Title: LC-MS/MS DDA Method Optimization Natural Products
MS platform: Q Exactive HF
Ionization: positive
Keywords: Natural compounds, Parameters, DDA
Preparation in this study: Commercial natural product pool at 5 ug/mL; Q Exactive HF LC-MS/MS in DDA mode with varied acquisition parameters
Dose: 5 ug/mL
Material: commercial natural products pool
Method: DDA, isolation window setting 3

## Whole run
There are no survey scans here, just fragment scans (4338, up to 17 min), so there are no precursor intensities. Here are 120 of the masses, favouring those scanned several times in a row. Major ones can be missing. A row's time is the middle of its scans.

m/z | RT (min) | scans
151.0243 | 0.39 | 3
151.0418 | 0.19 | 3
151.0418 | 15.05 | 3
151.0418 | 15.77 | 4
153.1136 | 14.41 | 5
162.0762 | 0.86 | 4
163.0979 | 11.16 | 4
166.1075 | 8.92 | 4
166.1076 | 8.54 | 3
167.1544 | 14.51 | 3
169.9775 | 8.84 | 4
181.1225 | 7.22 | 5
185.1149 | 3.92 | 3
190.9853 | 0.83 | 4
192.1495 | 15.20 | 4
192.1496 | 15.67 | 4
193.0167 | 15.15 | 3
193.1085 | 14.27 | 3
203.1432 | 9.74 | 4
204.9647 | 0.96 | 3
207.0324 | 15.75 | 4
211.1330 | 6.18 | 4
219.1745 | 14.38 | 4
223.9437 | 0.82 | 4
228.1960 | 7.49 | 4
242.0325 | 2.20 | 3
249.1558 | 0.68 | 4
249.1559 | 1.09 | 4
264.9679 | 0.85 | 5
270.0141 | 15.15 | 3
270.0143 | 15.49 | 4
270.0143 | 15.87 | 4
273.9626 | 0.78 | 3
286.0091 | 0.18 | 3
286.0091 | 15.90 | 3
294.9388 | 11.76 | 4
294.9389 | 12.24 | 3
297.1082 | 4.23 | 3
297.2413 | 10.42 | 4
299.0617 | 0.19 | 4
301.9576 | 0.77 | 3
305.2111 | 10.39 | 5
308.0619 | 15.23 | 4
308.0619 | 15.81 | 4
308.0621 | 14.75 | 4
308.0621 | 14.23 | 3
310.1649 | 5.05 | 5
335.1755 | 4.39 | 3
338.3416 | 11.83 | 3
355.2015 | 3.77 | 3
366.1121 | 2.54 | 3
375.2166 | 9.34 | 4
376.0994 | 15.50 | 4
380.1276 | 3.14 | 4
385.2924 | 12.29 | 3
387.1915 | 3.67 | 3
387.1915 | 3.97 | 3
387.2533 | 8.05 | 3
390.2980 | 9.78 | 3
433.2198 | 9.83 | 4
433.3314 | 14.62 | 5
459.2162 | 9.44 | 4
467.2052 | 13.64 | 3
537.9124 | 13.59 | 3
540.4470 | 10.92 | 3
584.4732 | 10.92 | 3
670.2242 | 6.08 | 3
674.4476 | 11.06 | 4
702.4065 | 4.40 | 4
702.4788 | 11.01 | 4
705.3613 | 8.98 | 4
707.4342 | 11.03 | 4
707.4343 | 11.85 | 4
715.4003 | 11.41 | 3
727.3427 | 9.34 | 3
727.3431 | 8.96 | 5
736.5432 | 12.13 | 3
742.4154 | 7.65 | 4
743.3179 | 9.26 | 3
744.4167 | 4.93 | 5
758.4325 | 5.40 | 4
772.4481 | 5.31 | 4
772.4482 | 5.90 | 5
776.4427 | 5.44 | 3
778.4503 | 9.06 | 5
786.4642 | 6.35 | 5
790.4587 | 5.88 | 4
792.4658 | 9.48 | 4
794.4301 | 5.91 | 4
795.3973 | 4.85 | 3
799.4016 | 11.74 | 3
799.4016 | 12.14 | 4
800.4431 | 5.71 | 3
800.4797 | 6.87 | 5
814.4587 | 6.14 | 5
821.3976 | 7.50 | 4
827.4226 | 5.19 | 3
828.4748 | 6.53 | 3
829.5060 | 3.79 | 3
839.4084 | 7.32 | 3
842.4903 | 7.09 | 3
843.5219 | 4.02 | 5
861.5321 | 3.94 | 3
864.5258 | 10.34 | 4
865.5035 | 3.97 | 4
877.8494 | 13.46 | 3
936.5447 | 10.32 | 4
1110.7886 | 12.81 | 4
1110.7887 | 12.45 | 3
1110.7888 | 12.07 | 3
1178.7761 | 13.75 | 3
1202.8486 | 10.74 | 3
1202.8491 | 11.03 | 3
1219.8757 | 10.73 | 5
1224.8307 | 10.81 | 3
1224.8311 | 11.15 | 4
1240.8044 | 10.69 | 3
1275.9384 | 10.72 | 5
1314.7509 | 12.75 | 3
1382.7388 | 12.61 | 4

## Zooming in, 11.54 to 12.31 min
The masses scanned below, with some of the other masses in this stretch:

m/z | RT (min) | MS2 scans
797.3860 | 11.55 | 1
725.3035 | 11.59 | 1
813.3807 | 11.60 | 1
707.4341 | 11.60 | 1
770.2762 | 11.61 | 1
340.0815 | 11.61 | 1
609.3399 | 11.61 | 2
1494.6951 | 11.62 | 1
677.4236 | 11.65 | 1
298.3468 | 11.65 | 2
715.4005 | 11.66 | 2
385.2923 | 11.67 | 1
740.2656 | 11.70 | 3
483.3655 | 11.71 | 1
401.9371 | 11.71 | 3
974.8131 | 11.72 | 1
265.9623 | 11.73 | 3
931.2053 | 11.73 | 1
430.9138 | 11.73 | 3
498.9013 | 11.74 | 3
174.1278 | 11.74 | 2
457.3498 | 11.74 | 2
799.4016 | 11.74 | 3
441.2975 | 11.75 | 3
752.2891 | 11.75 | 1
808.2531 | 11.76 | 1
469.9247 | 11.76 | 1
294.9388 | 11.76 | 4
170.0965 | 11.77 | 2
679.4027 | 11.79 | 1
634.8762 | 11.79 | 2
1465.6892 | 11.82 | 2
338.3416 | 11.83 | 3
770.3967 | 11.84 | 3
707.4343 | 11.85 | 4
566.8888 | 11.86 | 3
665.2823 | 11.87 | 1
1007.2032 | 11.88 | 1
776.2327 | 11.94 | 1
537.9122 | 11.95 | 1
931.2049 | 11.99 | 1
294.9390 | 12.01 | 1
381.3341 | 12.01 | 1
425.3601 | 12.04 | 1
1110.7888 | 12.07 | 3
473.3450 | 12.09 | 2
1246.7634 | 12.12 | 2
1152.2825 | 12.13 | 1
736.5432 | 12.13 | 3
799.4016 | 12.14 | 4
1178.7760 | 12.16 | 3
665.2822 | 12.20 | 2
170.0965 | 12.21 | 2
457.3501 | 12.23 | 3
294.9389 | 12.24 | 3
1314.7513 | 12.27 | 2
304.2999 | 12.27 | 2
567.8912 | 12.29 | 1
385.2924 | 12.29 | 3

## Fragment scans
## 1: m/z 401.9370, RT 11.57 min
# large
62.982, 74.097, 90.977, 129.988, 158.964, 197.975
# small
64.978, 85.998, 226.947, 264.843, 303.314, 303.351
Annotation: Likely inorganic or metal-containing ion. Confidence 0.80.

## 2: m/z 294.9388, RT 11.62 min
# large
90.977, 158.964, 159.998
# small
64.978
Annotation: Likely salt cluster ion. Confidence 0.80.

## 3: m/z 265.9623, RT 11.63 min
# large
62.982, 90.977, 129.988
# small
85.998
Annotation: Likely inorganic or metal-containing ion. Confidence 0.80.

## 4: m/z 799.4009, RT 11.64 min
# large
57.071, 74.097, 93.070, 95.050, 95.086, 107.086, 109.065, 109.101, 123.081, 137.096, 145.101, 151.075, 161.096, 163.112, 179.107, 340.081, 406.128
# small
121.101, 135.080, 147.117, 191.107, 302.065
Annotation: Best ion formula, uncertain: C42H59N2O13+. Confidence 0.61.
Peak formulas, by exact mass:
  406.128 C23H20NO6+
  340.081 C18H14NO6+
  191.107 C12H15O2+
  179.107 C11H15O2+
  163.112 C11H15O+
  161.096 C11H13O+
  151.075 C9H11O2+
  147.117 C11H15+
  145.101 C11H13+
  137.096 C9H13O+
  135.080 C9H11O+
  123.081 C8H11O+
  121.101 C9H13+
  109.101 C8H13+
  109.065 C7H9O+
  107.086 C8H11+
  95.086 C7H11+
  95.050 C6H7O+
  93.070 C7H9+
  74.097 C4H12N+
  57.071 C4H9+

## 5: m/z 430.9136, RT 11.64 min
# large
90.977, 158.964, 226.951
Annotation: Likely salt cluster ion. Confidence 0.84.

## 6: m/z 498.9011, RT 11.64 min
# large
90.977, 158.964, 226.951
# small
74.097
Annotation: Likely salt cluster ion. Confidence 0.96.

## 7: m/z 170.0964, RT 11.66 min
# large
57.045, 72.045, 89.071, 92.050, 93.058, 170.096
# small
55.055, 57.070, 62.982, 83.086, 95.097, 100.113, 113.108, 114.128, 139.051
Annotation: Ion formula C12H12N+; adduct and structure open.

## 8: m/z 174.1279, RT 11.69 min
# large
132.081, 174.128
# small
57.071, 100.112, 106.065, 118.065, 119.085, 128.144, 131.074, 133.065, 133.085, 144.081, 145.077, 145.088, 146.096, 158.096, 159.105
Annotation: [M+H]+ of C12H15N; probably 2,2,4-Trimethyl-1,2-dihydroquinoline, CC1=CC(C)(C)Nc2ccccc21 or a near isomer. Confidence 0.72. Likely class: Quinolines and derivatives.
Peak formulas, by exact mass:
  174.128 precursor
  159.105 C11H13N+•
  158.096 C11H12N+ loss of CH4
  146.096 C10H12N+ loss of C2H4
  145.088 C10H11N+•
  144.081 C10H10N+ loss of C2H6
  132.081 C9H10N+ loss of C3H6
  118.065 C8H8N+ loss of C4H8
  106.065 C7H8N+ loss of C5H8
  57.071 C4H9+
Candidates for C12H15N [M+H]+, with the chance of each:
  2,2,4-Trimethyl-1,2-dihydroquinoline, CC1=CC(C)(C)Nc2ccccc21: 0.47
  other: 0.53

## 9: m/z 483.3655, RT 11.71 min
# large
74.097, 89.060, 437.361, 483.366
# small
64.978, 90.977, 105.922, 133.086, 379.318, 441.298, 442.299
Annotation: Best ion formula, uncertain: C26H52NaO6+. This scan alone may not settle the call. Confidence 0.69.
Peak formulas, by exact mass:
  483.366 precursor
  437.361 C25H50NaO4+ loss of CH2O2
  379.318 C22H44NaO3+

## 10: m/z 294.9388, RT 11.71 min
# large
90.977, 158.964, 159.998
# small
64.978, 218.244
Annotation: Likely salt cluster ion. Confidence 0.80.

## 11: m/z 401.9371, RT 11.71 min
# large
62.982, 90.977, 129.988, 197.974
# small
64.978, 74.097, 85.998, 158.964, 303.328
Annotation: Likely inorganic or metal-containing ion. Confidence 0.80.

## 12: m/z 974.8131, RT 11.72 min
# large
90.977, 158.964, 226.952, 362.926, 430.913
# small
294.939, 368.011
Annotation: Likely salt cluster ion. Confidence 0.88.

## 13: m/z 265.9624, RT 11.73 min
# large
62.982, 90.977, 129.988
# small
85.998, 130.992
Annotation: Likely inorganic or metal-containing ion. Confidence 0.80.

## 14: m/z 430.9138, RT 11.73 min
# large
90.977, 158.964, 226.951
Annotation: Likely salt cluster ion. Confidence 0.84.

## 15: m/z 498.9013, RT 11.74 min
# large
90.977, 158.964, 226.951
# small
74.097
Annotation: Likely salt cluster ion. Confidence 0.96.

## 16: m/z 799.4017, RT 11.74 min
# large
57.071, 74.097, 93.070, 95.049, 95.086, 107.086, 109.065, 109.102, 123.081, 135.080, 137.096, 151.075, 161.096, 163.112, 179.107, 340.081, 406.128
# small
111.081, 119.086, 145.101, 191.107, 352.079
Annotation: Best ion formula, uncertain: C42H59N2O13+. Confidence 0.61.
Peak formulas, by exact mass:
  191.107 C12H15O2+
  179.107 C11H15O2+
  163.112 C11H15O+
  161.096 C11H13O+
  151.075 C9H11O2+
  145.101 C11H13+
  137.096 C9H13O+
  135.080 C9H11O+
  123.081 C8H11O+
  119.086 C9H11+
  111.081 C7H11O+
  109.102 C8H13+
  109.065 C7H9O+
  107.086 C8H11+
  95.086 C7H11+
  95.049 C6H7O+
  93.070 C7H9+
  74.097 C4H12N+
  57.071 C4H9+

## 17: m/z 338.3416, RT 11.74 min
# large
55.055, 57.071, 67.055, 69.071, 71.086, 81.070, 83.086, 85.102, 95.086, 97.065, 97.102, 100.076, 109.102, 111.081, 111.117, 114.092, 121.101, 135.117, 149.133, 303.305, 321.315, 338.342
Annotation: Ion C22H44NO+, likely [M+H]+ of C22H43NO; structure open. Confidence 0.94. Likely class: Fatty Acyls.
Peak formulas, by exact mass:
  338.342 precursor
  321.315 C22H41O+ loss of NH3
  303.305 C22H39+ loss of H2O + NH3
  149.133 C11H17+
  135.117 C10H15+
  121.101 C9H13+
  114.092 C6H12NO+
  111.117 C8H15+
  111.081 C7H11O+
  109.102 C8H13+
  100.076 C5H10NO+
  97.102 C7H13+
  97.065 C6H9O+
  95.086 C7H11+
  85.102 C6H13+
  83.086 C6H11+
  81.070 C6H9+
  71.086 C5H11+
  69.071 C5H9+
  67.055 C5H7+
  57.071 C4H9+
  55.055 C4H7+

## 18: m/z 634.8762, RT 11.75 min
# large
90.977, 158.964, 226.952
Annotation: Likely salt cluster ion. Confidence 0.80.

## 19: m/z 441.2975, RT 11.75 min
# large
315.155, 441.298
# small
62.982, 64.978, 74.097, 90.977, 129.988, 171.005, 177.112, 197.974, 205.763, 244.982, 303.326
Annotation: Ion formula C26H42NaO4+; adduct and structure open.

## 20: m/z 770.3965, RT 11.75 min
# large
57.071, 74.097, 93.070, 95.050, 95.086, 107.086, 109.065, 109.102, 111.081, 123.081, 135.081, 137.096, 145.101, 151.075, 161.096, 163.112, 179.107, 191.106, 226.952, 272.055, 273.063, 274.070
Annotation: By mass alone: 163.112 C11H15O+, 145.101 C11H13+, 137.096 C9H13O+, 135.081 C9H11O+, 123.081 C8H11O+, 111.081 C7H11O+, 109.102 C8H13+, 109.065 C7H9O+, 107.086 C8H11+, 95.086 C7H11+, 95.050 C6H7O+, 93.070 C7H9+, 74.097 C4H12N+. No formula scored well. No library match.

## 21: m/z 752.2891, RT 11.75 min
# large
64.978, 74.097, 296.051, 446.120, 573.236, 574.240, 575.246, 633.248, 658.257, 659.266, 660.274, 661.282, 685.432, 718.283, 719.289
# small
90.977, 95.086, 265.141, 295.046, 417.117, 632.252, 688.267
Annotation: Ion C37H47NNaO14+, likely [M+Na]+ of C37H47NO14; structure open.

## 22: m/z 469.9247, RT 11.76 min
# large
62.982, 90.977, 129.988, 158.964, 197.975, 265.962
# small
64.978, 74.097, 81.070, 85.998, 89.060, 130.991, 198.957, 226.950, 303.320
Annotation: Likely inorganic or metal-containing ion. Confidence 0.80.

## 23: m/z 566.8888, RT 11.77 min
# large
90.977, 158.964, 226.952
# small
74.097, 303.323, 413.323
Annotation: Likely salt cluster ion. Confidence 0.80.

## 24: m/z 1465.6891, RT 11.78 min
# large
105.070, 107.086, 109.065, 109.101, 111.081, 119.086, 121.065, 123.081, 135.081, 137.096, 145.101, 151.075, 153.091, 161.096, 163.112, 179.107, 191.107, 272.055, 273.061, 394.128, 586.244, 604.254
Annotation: By mass alone: 163.112 C11H15O+, 153.091 C9H13O2+, 145.101 C11H13+, 137.096 C9H13O+, 135.081 C9H11O+, 123.081 C8H11O+, 121.065 C8H9O+, 119.086 C9H11+, 111.081 C7H11O+, 109.101 C8H13+, 109.065 C7H9O+, 107.086 C8H11+, 105.070 C8H9+. No formula scored well. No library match.

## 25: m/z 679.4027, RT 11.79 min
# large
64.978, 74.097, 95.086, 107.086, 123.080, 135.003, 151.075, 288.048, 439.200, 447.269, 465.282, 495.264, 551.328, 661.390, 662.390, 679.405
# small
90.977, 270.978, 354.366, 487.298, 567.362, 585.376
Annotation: Ion formula C35H60NaO11+; adduct and structure open.

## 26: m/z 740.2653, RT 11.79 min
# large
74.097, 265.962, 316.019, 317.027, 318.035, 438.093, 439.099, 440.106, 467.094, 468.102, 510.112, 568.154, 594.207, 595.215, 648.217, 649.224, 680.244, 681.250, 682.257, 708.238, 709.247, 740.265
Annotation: Losses from the precursor: C2H4O2 to 680.244, C6H10O4 to 594.207. By mass alone: 74.097 C4H12N+. No formula scored well. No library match.

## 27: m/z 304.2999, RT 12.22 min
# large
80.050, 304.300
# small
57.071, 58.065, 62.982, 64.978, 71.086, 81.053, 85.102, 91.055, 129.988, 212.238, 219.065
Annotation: Cetylpyridinium, CCCCCCCCCCCCCCCC[n+]1ccccc1 or a close isomer (C21H38N, [M]+). Confidence 0.92. Likely class: Pyridines and derivatives.
Peak formulas, by exact mass:
  304.300 precursor
  91.055 C7H7+
  85.102 C6H13+
  80.050 C5H6N+
  71.086 C5H11+
  57.071 C4H9+

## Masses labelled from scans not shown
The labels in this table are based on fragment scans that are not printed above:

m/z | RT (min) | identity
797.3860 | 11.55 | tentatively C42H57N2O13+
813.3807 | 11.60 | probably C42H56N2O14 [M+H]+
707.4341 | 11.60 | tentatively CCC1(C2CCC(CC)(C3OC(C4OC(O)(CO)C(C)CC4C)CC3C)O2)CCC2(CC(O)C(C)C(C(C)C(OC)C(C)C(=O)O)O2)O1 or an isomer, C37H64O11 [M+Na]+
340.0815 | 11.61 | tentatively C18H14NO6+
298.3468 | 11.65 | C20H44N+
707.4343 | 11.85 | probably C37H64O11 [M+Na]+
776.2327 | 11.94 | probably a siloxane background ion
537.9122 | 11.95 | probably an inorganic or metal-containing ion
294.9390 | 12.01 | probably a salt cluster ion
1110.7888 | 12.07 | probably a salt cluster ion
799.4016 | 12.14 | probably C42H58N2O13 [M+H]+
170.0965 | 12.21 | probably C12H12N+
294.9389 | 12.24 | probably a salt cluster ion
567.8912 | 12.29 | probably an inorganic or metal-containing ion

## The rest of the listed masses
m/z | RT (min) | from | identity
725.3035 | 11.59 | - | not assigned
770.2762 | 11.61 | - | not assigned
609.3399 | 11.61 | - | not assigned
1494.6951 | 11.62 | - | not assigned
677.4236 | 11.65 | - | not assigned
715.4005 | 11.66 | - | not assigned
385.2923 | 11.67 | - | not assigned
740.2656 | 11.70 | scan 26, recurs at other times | not assigned (perhaps background, or a peak's tail)
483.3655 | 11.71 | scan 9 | tentatively C26H52NaO6+
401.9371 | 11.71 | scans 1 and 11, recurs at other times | probably an inorganic or metal-containing ion (perhaps background, or a peak's tail)
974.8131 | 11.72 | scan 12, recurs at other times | probably a salt cluster ion (perhaps background, or a peak's tail)
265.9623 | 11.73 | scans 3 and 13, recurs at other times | probably an inorganic or metal-containing ion (perhaps background, or a peak's tail)
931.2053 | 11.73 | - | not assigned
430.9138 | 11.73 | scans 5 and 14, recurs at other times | probably a salt cluster ion (perhaps background, or a peak's tail)
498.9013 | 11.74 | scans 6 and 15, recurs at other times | probably a salt cluster ion (perhaps background, or a peak's tail)
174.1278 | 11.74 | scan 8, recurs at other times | likely 2,2,4-Trimethyl-1,2-dihydroquinoline or an isomer, C12H15N [M+H]+, usually a lab contaminant (perhaps background, or a peak's tail)
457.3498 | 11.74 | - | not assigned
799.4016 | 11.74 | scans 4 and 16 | tentatively C42H59N2O13+
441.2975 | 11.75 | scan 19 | probably C26H42NaO4+
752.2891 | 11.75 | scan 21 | probably C37H47NO14 [M+Na]+
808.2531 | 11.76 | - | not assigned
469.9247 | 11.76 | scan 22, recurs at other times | probably an inorganic or metal-containing ion (perhaps background, or a peak's tail)
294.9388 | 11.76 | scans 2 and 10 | probably a salt cluster ion
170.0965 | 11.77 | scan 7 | probably C12H12N+
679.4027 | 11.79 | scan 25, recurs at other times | probably C35H60NaO11+ (perhaps background, or a peak's tail)
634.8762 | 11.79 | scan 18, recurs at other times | probably a salt cluster ion (perhaps background, or a peak's tail)
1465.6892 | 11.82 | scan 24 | not assigned
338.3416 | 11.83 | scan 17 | probably C22H43NO [M+H]+
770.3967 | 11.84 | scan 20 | not assigned
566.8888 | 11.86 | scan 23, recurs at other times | probably a salt cluster ion (perhaps background, or a peak's tail)
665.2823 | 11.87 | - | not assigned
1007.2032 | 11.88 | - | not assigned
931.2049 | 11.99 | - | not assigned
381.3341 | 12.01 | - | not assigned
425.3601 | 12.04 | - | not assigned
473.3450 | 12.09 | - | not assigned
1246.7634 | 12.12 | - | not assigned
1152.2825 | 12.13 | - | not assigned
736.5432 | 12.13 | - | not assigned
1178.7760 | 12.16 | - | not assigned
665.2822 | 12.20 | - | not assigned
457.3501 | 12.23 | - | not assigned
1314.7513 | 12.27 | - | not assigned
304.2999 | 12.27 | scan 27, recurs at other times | Cetylpyridinium or an isomer, C21H38N [M]+, usually a lab contaminant (perhaps background, or a peak's tail)
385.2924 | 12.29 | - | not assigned